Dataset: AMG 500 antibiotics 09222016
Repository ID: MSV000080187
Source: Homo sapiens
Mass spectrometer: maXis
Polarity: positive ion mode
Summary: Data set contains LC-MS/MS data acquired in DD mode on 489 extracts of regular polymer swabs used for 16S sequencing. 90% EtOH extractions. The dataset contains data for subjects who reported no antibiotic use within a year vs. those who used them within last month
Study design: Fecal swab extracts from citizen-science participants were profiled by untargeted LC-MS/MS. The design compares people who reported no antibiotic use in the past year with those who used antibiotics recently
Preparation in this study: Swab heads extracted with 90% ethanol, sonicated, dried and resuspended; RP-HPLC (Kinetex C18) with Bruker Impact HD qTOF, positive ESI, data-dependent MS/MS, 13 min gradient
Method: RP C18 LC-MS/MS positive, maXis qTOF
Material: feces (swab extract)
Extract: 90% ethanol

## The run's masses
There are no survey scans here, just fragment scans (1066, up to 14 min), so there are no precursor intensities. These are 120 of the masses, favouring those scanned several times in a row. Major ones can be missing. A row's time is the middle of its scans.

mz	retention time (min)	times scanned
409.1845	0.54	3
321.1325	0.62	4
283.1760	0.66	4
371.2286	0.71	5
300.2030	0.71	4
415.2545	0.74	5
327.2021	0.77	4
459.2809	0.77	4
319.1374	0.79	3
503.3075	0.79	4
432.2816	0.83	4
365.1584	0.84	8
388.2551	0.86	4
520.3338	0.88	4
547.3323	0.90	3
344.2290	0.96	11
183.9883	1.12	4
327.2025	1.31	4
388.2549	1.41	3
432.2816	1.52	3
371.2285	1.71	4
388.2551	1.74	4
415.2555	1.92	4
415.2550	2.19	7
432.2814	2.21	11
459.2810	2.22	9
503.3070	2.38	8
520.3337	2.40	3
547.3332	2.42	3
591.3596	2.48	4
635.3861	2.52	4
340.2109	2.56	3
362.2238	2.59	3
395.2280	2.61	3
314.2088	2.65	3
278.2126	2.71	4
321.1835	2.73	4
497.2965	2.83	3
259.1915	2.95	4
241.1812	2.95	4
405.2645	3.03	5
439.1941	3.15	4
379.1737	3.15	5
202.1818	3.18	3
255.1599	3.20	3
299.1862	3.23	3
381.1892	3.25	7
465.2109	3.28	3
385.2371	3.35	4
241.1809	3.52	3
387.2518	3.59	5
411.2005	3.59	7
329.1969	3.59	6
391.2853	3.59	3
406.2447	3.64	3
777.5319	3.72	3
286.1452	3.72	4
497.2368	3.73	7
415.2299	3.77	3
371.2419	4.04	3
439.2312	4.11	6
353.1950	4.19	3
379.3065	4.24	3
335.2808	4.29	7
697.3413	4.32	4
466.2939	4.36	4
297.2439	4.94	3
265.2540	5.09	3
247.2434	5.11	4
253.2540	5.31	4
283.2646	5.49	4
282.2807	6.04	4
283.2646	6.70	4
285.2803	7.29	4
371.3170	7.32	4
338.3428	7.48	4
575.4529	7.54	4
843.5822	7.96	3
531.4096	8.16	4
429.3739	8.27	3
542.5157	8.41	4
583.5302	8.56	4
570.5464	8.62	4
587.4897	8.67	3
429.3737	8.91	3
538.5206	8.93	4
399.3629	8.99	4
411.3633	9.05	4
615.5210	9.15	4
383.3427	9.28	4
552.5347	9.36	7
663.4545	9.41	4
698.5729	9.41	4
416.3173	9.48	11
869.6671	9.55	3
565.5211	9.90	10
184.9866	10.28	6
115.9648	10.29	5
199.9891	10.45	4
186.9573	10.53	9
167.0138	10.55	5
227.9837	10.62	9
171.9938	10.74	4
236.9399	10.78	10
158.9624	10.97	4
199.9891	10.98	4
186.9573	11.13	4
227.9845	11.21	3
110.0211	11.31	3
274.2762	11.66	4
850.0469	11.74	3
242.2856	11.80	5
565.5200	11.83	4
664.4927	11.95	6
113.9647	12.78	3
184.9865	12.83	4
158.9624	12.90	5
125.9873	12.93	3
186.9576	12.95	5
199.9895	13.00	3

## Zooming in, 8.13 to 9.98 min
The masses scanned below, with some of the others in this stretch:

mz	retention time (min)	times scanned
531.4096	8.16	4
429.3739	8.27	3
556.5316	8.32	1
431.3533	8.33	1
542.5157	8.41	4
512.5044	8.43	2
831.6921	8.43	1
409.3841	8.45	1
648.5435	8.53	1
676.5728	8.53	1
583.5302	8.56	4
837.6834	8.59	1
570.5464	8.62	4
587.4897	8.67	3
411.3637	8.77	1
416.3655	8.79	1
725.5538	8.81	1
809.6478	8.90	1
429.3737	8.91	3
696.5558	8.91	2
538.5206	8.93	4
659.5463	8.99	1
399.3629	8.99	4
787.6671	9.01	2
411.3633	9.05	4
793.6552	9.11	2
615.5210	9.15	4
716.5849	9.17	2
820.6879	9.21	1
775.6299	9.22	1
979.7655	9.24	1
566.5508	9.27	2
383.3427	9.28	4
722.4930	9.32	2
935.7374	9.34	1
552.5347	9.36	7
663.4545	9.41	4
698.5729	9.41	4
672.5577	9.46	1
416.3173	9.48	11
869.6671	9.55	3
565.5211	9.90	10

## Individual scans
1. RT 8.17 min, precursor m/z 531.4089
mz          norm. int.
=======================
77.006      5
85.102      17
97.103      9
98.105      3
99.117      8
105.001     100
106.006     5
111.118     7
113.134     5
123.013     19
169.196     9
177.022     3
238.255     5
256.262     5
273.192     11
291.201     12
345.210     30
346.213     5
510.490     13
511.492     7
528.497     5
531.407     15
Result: Level 3: C30H58O5S | [M+H]+ | OC(CCCCC)CCCCCCOC(=O)CCSCCC(=O)OCCCCCCCCCCCC or isomer Chain isomers are possible. Class: Carboxylic acids and derivatives.
Annotated peaks:
  m/z 77.006 C2H5OS+
  m/z 85.102 C6H13+
  m/z 97.103 C7H13+
  m/z 99.117 C7H15+
  m/z 105.001 C3H5O2S+
  m/z 111.118 C8H15+
  m/z 113.134 C8H17+
  m/z 123.013 C3H7O3S+
  m/z 169.196 C12H25+
  m/z 177.022 C6H9O4S+
  m/z 291.201 C15H31O3S+
  m/z 345.210 C18H33O4S+
  m/z 531.407 precursor

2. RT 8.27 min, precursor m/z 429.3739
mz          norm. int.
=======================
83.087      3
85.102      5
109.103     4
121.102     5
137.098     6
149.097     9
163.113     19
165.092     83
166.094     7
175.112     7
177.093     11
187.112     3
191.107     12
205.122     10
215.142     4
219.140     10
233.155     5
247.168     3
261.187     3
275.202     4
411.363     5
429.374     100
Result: Composition C29H49O2+; not identified further. Likely class: Prenol lipids.
Annotated peaks:
  m/z 85.102 C6H13+
  m/z 109.103 C8H13+
  m/z 121.102 C9H13+
  m/z 137.098 C9H13O+
  m/z 149.097 C10H13O+
  m/z 163.113 C11H15O+
  m/z 165.092 C10H13O2+
  m/z 175.112 C12H15O+
  m/z 177.093 C11H13O2+
  m/z 191.107 C12H15O2+
  m/z 205.122 C13H17O2+
  m/z 219.140 C14H19O2+
  m/z 233.155 C15H21O2+
  m/z 275.202 C18H27O2+
  m/z 411.363 C29H47O+
  m/z 429.374 precursor

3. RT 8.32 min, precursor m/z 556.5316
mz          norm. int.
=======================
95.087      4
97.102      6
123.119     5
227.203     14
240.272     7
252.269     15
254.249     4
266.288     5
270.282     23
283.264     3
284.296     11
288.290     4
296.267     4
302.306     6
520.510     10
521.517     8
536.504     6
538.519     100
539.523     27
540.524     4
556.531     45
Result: Likely formula C34H69NO4 ([M+H]+, ion C34H70NO4+).
Annotated peaks:
  m/z 97.102 C7H13+
  m/z 123.119 C9H15+
  m/z 227.203 C14H27O2+
  m/z 252.269 C17H34N+
  m/z 254.249 C16H32NO+
  m/z 270.282 C17H36NO+
  m/z 284.296 C18H38NO+
  m/z 288.290 C17H38NO2+
  m/z 302.306 C18H40NO2+
  m/z 520.510 C34H66NO2+
  m/z 538.519 C34H68NO3+
  m/z 556.531 precursor

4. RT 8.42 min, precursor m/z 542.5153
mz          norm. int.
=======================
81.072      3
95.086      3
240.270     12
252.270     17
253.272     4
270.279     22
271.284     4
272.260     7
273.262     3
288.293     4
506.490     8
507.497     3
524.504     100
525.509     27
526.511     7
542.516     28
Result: Likely formula C33H67NO4 ([M+H]+, ion C33H68NO4+).
Annotated peaks:
  m/z 240.270 C16H34N+
  m/z 252.270 C17H34N+
  m/z 270.279 C17H36NO+
  m/z 272.260 C16H34NO2+
  m/z 524.504 C33H66NO3+
  m/z 542.516 precursor

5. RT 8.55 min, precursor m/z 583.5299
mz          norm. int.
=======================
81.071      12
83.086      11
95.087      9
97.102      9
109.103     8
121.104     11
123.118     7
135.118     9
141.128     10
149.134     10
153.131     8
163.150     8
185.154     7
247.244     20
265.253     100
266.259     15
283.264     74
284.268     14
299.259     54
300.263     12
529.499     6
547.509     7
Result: Likely formula C36H70O5 ([M+H]+, ion C36H71O5+). Likely class: Fatty Acyls.
Annotated peaks:
  m/z 81.071 C6H9+
  m/z 83.086 C6H11+
  m/z 95.087 C7H11+
  m/z 97.102 C7H13+
  m/z 123.118 C9H15+
  m/z 135.118 C10H15+
  m/z 141.128 C9H17O+
  m/z 149.134 C11H17+
  m/z 163.150 C12H19+
  m/z 185.154 C11H21O2+
  m/z 247.244 C18H31+
  m/z 265.253 C18H33O+
  m/z 283.264 C18H35O2+
  m/z 299.259 C18H35O3+
  m/z 529.499 C36H65O2+
  m/z 547.509 C36H67O3+
Structure candidates for C36H70O5 [M+H]+, most likely first:
  12-(12-hydroxyoctadecanoyloxy)octadecanoic acid, CCCCCCC(O)CCCCCCCCCCC(=O)OC(CCCCCC)CCCCCCCCCCC(=O)O: 0.13
  12-(7-hydroxyoctadecanoyloxy)octadecanoic acid, CCCCCCCCCCCC(O)CCCCCC(=O)OC(CCCCCC)CCCCCCCCCCC(=O)O: 0.06
  something else: 0.81

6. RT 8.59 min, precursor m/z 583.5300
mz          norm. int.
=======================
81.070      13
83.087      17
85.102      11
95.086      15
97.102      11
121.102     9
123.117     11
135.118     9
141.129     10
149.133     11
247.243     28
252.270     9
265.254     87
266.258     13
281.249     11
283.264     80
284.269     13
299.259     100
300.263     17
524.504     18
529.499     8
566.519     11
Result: Likely formula C36H70O5 ([M+H]+, ion C36H71O5+).
Annotated peaks:
  m/z 81.070 C6H9+
  m/z 83.087 C6H11+
  m/z 85.102 C6H13+
  m/z 95.086 C7H11+
  m/z 97.102 C7H13+
  m/z 121.102 C9H13+
  m/z 123.117 C9H15+
  m/z 135.118 C10H15+
  m/z 141.129 C9H17O+
  m/z 149.133 C11H17+
  m/z 247.243 C18H31+
  m/z 265.254 C18H33O+
  m/z 281.249 C18H33O2+
  m/z 283.264 C18H35O2+
  m/z 299.259 C18H35O3+
  m/z 529.499 C36H65O2+
Structure candidates for C36H70O5 [M+H]+, most likely first:
  12-(12-hydroxyoctadecanoyloxy)octadecanoic acid, CCCCCCC(O)CCCCCCCCCCC(=O)OC(CCCCCC)CCCCCCCCCCC(=O)O: 0.07
  12-(7-hydroxyoctadecanoyloxy)octadecanoic acid, CCCCCCCCCCCC(O)CCCCCC(=O)OC(CCCCCC)CCCCCCCCCCC(=O)O: 0.05
  18-(18-hydroxyoctadecanoyloxy)octadecanoic acid, O=C(O)CCCCCCCCCCCCCCCCCOC(=O)CCCCCCCCCCCCCCCCCO: 0.03
  something else: 0.85

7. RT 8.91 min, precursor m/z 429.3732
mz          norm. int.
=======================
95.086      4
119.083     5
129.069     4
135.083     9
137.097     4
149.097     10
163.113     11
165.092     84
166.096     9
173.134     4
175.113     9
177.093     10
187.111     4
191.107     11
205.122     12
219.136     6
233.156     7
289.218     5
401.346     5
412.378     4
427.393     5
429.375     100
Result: Composition C29H49O2+; not identified further.
Annotated peaks:
  m/z 95.086 C7H11+
  m/z 137.097 C9H13O+
  m/z 149.097 C10H13O+
  m/z 163.113 C11H15O+
  m/z 165.092 C10H13O2+
  m/z 173.134 C13H17+
  m/z 175.113 C12H15O+
  m/z 177.093 C11H13O2+
  m/z 191.107 C12H15O2+
  m/z 233.156 C15H21O2+
  m/z 289.218 C19H29O2+
  m/z 401.346 C27H45O2+
  m/z 429.375 precursor
Structure candidates for C29H48O2 [M+H]+, most likely first:
  Cc1c(C)c2c(c(C)c1O)CCC(C)(C=CCC(C)CCCC(C)CCCC(C)C)O2: 0.26
  something else: 0.74

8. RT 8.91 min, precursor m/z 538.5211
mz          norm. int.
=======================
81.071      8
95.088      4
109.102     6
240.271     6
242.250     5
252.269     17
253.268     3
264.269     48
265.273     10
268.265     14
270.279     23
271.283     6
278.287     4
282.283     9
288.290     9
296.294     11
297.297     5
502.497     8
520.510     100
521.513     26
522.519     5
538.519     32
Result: Lipid: Cer 18:1;O2/16:0 (C34H67NO3, [M+H]+).
Annotated peaks:
  m/z 81.071 C6H9+
  m/z 109.102 C8H13+
  m/z 240.271 C16H34N+
  m/z 242.250 C15H32NO+
  m/z 252.269 C17H34N+
  m/z 264.269 C18H34N+
  m/z 268.265 C17H34NO+
  m/z 278.287 C19H36N+
  m/z 282.283 C18H36NO+
  m/z 288.290 C17H38NO2+
  m/z 520.510 C34H66NO2+
  m/z 538.519 precursor

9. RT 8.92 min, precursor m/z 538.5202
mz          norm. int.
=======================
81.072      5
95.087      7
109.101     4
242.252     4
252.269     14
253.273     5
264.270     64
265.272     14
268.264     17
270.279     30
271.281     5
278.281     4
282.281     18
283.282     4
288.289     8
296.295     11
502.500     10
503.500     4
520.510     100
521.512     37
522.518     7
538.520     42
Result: [M+H]+ of Cer 18:1;O2/16:0, C34H67NO3 (rule-based lipid annotation).
Annotated peaks:
  m/z 95.087 C7H11+
  m/z 252.269 C17H34N+
  m/z 264.270 C18H34N+
  m/z 268.264 C17H34NO+
  m/z 270.279 C17H36NO+
  m/z 282.281 C18H36NO+
  m/z 296.295 C19H38NO+
  m/z 502.500 C34H64NO+
  m/z 520.510 C34H66NO2+
  m/z 538.520 precursor

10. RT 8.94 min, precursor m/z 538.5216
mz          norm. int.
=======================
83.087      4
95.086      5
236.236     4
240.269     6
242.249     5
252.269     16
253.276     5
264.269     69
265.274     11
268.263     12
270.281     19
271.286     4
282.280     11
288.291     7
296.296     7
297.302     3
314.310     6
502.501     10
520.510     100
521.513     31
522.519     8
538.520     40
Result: The fragments point to ceramide: Cer 18:1;O2/16:0, C34H67NO3, [M+H]+.
Annotated peaks:
  m/z 95.086 C7H11+
  m/z 240.269 C16H34N+
  m/z 242.249 C15H32NO+
  m/z 252.269 C17H34N+
  m/z 264.269 C18H34N+
  m/z 270.281 C17H36NO+
  m/z 282.280 C18H36NO+
  m/z 288.291 C17H38NO2+
  m/z 296.296 C19H38NO+
  m/z 502.501 C34H64NO+
  m/z 520.510 C34H66NO2+
  m/z 538.520 precursor

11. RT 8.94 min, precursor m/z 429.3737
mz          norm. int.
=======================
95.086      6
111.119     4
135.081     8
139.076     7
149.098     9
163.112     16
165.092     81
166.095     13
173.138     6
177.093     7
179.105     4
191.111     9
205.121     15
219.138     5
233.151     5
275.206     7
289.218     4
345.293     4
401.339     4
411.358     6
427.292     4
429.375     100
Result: Composition C29H49O2+; not identified further. Likely class: Prenol lipids.
Annotated peaks:
  m/z 95.086 C7H11+
  m/z 111.119 C8H15+
  m/z 135.081 C9H11O+
  m/z 139.076 C8H11O2+
  m/z 149.098 C10H13O+
  m/z 163.112 C11H15O+
  m/z 165.092 C10H13O2+
  m/z 177.093 C11H13O2+
  m/z 219.138 C14H19O2+
  m/z 289.218 C19H29O2+
  m/z 429.375 precursor
Structure candidates for C29H48O2 [M+H]+, most likely first:
  Cc1c(C)c2c(c(C)c1O)CCC(C)(C=CCC(C)CCCC(C)CCCC(C)C)O2: 0.26
  something else: 0.74

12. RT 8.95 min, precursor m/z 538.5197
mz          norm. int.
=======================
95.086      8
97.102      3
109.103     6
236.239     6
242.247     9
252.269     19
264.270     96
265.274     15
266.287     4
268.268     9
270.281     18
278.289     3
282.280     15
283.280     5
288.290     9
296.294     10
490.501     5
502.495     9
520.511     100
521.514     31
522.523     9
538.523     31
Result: Lipid: Cer 18:1;O2/16:0 (C34H67NO3, [M+H]+).
Annotated peaks:
  m/z 95.086 C7H11+
  m/z 236.239 C16H30N+
  m/z 252.269 C17H34N+
  m/z 264.270 C18H34N+
  m/z 266.287 C18H36N+
  m/z 270.281 C17H36NO+
  m/z 282.280 C18H36NO+
  m/z 288.290 C17H38NO2+
  m/z 490.501 C33H64NO+
  m/z 520.511 C34H66NO2+
  m/z 538.523 precursor

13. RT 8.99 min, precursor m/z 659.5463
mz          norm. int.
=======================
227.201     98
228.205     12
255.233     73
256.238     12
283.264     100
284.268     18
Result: Ion formula probably C38H75O8+. Another ion of the same compound would help confirm this.
Annotated peaks:
  m/z 227.201 C14H27O2+
  m/z 255.233 C16H31O2+
  m/z 283.264 C18H35O2+

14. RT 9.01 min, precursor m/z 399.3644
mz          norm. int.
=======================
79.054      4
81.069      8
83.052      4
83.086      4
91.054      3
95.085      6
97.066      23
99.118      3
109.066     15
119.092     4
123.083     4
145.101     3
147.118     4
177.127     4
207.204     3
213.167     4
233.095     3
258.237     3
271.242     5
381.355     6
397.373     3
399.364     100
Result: Composition C28H47O+; not identified further. Likely class: Steroids and steroid derivatives.
Annotated peaks:
  m/z 79.054 C6H7+
  m/z 81.069 C6H9+
  m/z 83.086 C6H11+
  m/z 91.054 C7H7+
  m/z 95.085 C7H11+
  m/z 97.066 C6H9O+
  m/z 99.118 C7H15+
  m/z 109.066 C7H9O+
  m/z 145.101 C11H13+
  m/z 147.118 C11H15+
  m/z 177.127 C12H17O+
  m/z 258.237 C19H30+•
  m/z 271.242 C20H31+
  m/z 381.355 C28H45+
  m/z 399.364 precursor

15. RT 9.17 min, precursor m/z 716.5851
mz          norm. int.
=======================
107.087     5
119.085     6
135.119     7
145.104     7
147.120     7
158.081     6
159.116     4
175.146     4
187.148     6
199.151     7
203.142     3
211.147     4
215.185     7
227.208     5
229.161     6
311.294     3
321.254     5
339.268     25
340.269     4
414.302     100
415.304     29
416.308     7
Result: Likely formula C44H77NO6 ([M+H]+, ion C44H78NO6+).
Annotated peaks:
  m/z 107.087 C8H11+
  m/z 119.085 C9H11+
  m/z 135.119 C10H15+
  m/z 158.081 C7H12NO3+
  m/z 187.148 C14H19+
  m/z 229.161 C16H21O+
  m/z 339.268 C24H35O+
  m/z 414.302 C26H40NO3+
Structure candidates for C44H77NO6 [M+H]+, most likely first:
  CCCCCCCCCCCCCCCCCC(=O)OC1CCC2(C)C(CCC3C2CC(O)C2(C)C(C(C)CCC(=O)NCC(=O)O)CCC32)C1: 0.48
  something else: 0.52

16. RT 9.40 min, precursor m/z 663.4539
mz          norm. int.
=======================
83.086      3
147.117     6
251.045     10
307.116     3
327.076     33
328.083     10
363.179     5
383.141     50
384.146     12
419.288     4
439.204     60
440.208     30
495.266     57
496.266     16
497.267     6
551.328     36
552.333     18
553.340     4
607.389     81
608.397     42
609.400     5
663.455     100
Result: Neutral formula C42H63O4P ([M+H]+); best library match Tris(2,4-di-tert-butylphenyl)phosphate, SMILES CC(C)(C)c1ccc(OP(=O)(Oc2ccc(C(C)(C)C)cc2C(C)(C)C)Oc2ccc(C(C)(C)C)cc2C(C)(C)C)c(C(C)(C)C)c1. Belongs to Organic acids and derivatives / Organic phosphoric acids and derivatives.
Annotated peaks:
  m/z 383.141 C22H24O4P+
  m/z 439.204 C26H32O4P+
  m/z 495.266 C30H40O4P+
  m/z 551.328 C34H48O4P+
  m/z 663.455 precursor

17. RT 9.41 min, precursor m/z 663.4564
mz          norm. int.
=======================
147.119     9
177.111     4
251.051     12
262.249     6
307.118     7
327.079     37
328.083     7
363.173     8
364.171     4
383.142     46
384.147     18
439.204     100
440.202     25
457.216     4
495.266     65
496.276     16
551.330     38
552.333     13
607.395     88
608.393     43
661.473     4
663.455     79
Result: Level 3: C42H63O4P | [M+H]+ | Tris(2,4-di-tert-butylphenyl)phosphate or isomer | CC(C)(C)c1ccc(OP(=O)(Oc2ccc(C(C)(C)C)cc2C(C)(C)C)Oc2ccc(C(C)(C)C)cc2C(C)(C)C)c(C(C)(C)C)c1. Compound class: Organic phosphoric acids and derivatives.
Annotated peaks:
  m/z 327.079 C18H16O4P+
  m/z 383.142 C22H24O4P+
  m/z 439.204 C26H32O4P+
  m/z 495.266 C30H40O4P+
  m/z 496.276 C30H41O4P+•
  m/z 551.330 C34H48O4P+
  m/z 607.395 C38H56O4P+
  m/z 663.455 precursor

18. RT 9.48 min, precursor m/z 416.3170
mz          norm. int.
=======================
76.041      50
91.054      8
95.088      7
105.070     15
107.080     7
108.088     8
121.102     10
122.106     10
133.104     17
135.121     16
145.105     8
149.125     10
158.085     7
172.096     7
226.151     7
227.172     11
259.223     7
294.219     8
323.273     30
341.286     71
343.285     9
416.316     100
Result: Composition C26H42NO3+; not identified further. Likely class: Steroids and steroid derivatives.
Annotated peaks:
  m/z 76.041 C2H6NO2+
  m/z 91.054 C7H7+
  m/z 105.070 C8H9+
  m/z 121.102 C9H13+
  m/z 294.219 C18H30O3+•
  m/z 323.273 C24H35+
  m/z 341.286 C24H37O+
  m/z 416.316 precursor

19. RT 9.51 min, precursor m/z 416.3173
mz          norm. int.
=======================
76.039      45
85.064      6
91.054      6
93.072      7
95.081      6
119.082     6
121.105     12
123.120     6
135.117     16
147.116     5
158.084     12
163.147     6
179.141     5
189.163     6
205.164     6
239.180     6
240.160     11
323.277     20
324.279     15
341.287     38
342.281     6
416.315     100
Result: Composition C26H42NO3+; not identified further. Likely class: Steroids and steroid derivatives.
Annotated peaks:
  m/z 76.039 C2H6NO2+
  m/z 91.054 C7H7+
  m/z 135.117 C10H15+
  m/z 239.180 C18H23+
  m/z 240.160 C13H22NO3+
  m/z 323.277 C24H35+
  m/z 341.287 C24H37O+
  m/z 342.281 C23H36NO+
  m/z 416.315 precursor

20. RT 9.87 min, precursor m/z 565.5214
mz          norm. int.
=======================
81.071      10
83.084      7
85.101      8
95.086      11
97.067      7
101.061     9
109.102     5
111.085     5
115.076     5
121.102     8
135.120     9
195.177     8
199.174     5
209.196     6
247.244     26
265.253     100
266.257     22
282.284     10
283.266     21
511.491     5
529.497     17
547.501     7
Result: Composition C36H69O4+; not identified further. Likely class: Fatty Acyls.
Annotated peaks:
  m/z 81.071 C6H9+
  m/z 85.101 C6H13+
  m/z 95.086 C7H11+
  m/z 101.061 C5H9O2+
  m/z 109.102 C8H13+
  m/z 115.076 C6H11O2+
  m/z 121.102 C9H13+
  m/z 247.244 C18H31+
  m/z 265.253 C18H33O+
  m/z 283.266 C18H35O2+
  m/z 511.491 C36H63O+

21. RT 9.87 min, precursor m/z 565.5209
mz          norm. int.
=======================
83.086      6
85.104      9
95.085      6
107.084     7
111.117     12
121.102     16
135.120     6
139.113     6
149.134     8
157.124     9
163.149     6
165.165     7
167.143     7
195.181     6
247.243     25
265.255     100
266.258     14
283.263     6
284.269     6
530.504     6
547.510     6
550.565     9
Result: Composition C36H69O4+; not identified further. Likely class: Fatty Acyls.
Annotated peaks:
  m/z 83.086 C6H11+
  m/z 95.085 C7H11+
  m/z 111.117 C8H15+
  m/z 121.102 C9H13+
  m/z 139.113 C9H15O+
  m/z 149.134 C11H17+
  m/z 157.124 C9H17O2+
  m/z 163.149 C12H19+
  m/z 165.165 C12H21+
  m/z 167.143 C11H19O+
  m/z 247.243 C18H31+
  m/z 265.255 C18H33O+
  m/z 283.263 C18H35O2+
  m/z 547.510 C36H67O3+

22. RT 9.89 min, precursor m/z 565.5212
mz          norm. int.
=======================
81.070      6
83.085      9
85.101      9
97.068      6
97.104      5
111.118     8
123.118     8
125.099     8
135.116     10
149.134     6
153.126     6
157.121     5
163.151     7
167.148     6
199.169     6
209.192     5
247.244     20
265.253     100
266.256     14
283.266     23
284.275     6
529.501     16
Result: Composition C36H69O4+; not identified further. Likely class: Fatty Acyls.
Annotated peaks:
  m/z 81.070 C6H9+
  m/z 83.085 C6H11+
  m/z 85.101 C6H13+
  m/z 111.118 C8H15+
  m/z 123.118 C9H15+
  m/z 149.134 C11H17+
  m/z 209.192 C14H25O+
  m/z 247.244 C18H31+
  m/z 265.253 C18H33O+
  m/z 283.266 C18H35O2+
  m/z 529.501 C36H65O2+

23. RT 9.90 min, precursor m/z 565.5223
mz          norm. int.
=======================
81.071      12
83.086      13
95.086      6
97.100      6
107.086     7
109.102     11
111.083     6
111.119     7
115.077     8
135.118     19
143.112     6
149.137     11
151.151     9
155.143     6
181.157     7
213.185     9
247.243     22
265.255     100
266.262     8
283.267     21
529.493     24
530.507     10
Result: Composition C36H69O4+; not identified further. Likely class: Fatty Acyls.
Annotated peaks:
  m/z 81.071 C6H9+
  m/z 83.086 C6H11+
  m/z 95.086 C7H11+
  m/z 107.086 C8H11+
  m/z 109.102 C8H13+
  m/z 115.077 C6H11O2+
  m/z 135.118 C10H15+
  m/z 155.143 C10H19O+
  m/z 213.185 C13H25O2+
  m/z 247.243 C18H31+
  m/z 265.255 C18H33O+
  m/z 283.267 C18H35O2+

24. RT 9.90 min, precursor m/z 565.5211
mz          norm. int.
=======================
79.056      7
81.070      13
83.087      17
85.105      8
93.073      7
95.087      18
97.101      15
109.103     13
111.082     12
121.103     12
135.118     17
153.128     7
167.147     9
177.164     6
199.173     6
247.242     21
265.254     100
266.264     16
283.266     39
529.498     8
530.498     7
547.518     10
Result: Composition C36H69O4+; not identified further.
Annotated peaks:
  m/z 81.070 C6H9+
  m/z 83.087 C6H11+
  m/z 95.087 C7H11+
  m/z 97.101 C7H13+
  m/z 109.103 C8H13+
  m/z 111.082 C7H11O+
  m/z 121.103 C9H13+
  m/z 135.118 C10H15+
  m/z 153.128 C10H17O+
  m/z 177.164 C13H21+
  m/z 247.242 C18H31+
  m/z 265.254 C18H33O+
  m/z 283.266 C18H35O2+
  m/z 529.498 C36H65O2+

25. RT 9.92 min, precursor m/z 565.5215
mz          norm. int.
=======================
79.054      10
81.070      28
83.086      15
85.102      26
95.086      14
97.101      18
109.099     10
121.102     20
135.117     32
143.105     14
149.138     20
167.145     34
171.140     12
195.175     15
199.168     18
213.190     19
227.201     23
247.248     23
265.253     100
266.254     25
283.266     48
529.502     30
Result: Composition C36H69O4+; not identified further.
Annotated peaks:
  m/z 79.054 C6H7+
  m/z 81.070 C6H9+
  m/z 83.086 C6H11+
  m/z 85.102 C6H13+
  m/z 95.086 C7H11+
  m/z 97.101 C7H13+
  m/z 121.102 C9H13+
  m/z 135.117 C10H15+
  m/z 167.145 C11H19O+
  m/z 171.140 C10H19O2+
  m/z 195.175 C13H23O+
  m/z 227.201 C14H27O2+
  m/z 265.253 C18H33O+
  m/z 283.266 C18H35O2+
  m/z 529.502 C36H65O2+

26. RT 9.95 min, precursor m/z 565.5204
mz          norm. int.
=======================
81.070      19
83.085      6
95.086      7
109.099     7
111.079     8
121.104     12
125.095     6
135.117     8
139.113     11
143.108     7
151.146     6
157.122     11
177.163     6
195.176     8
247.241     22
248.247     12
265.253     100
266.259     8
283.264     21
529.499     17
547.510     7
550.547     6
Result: Composition C36H69O4+; not identified further. Likely class: Fatty Acyls.
Annotated peaks:
  m/z 81.070 C6H9+
  m/z 83.085 C6H11+
  m/z 95.086 C7H11+
  m/z 135.117 C10H15+
  m/z 139.113 C9H15O+
  m/z 143.108 C8H15O2+
  m/z 157.122 C9H17O2+
  m/z 195.176 C13H23O+
  m/z 265.253 C18H33O+
  m/z 283.264 C18H35O2+
  m/z 529.499 C36H65O2+
  m/z 547.510 C36H67O3+

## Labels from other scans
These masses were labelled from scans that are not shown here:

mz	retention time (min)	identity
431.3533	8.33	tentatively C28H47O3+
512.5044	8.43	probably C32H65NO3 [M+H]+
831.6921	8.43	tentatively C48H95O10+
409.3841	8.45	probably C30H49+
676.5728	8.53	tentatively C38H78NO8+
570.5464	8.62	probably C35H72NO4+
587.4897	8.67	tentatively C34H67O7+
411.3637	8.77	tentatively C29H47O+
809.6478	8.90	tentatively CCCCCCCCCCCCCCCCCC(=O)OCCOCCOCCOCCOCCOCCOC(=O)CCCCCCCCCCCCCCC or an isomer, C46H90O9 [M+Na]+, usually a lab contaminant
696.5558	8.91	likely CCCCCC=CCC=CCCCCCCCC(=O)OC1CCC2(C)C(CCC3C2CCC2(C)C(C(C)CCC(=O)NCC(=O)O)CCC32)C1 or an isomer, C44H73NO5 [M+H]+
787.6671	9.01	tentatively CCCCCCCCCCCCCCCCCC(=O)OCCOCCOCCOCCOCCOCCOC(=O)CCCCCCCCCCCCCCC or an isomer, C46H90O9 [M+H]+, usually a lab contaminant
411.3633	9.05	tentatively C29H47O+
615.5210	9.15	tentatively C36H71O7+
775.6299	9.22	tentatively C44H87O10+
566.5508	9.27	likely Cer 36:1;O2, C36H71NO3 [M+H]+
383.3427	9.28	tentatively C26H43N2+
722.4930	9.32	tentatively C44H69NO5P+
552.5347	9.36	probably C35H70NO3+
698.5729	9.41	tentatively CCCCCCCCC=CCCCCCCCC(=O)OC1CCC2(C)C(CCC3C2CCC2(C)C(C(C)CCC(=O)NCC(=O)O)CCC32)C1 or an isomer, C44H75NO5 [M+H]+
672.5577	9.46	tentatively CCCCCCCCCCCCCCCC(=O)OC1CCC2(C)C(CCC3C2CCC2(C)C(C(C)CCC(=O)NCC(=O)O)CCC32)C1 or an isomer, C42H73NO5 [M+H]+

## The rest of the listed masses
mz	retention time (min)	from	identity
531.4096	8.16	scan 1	tentatively CCCCCCCCCCCCOC(=O)CCSCCC(=O)OCCCCCCC(O)CCCCC or an isomer, C30H58O5S [M+H]+, usually a lab contaminant
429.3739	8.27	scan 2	C29H49O2+
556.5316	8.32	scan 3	probably C34H69NO4 [M+H]+
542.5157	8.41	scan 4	probably C33H67NO4 [M+H]+
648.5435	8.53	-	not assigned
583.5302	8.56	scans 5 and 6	probably C36H70O5 [M+H]+
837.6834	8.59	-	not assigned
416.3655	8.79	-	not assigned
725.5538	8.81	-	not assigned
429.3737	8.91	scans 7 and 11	C29H49O2+
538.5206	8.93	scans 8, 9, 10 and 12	Cer 18:1;O2/16:0, C34H67NO3 [M+H]+
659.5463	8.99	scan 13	tentatively C38H75O8+
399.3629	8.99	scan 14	C28H47O+
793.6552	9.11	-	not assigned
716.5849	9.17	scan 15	probably C44H77NO6 [M+H]+
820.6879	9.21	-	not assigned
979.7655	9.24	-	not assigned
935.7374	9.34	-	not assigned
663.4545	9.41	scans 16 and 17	putatively Tris(2,4-di-tert-butylphenyl)phosphate, C42H63O4P [M+H]+, usually a lab contaminant
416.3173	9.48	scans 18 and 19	C26H42NO3+
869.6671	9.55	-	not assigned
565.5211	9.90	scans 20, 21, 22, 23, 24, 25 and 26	C36H69O4+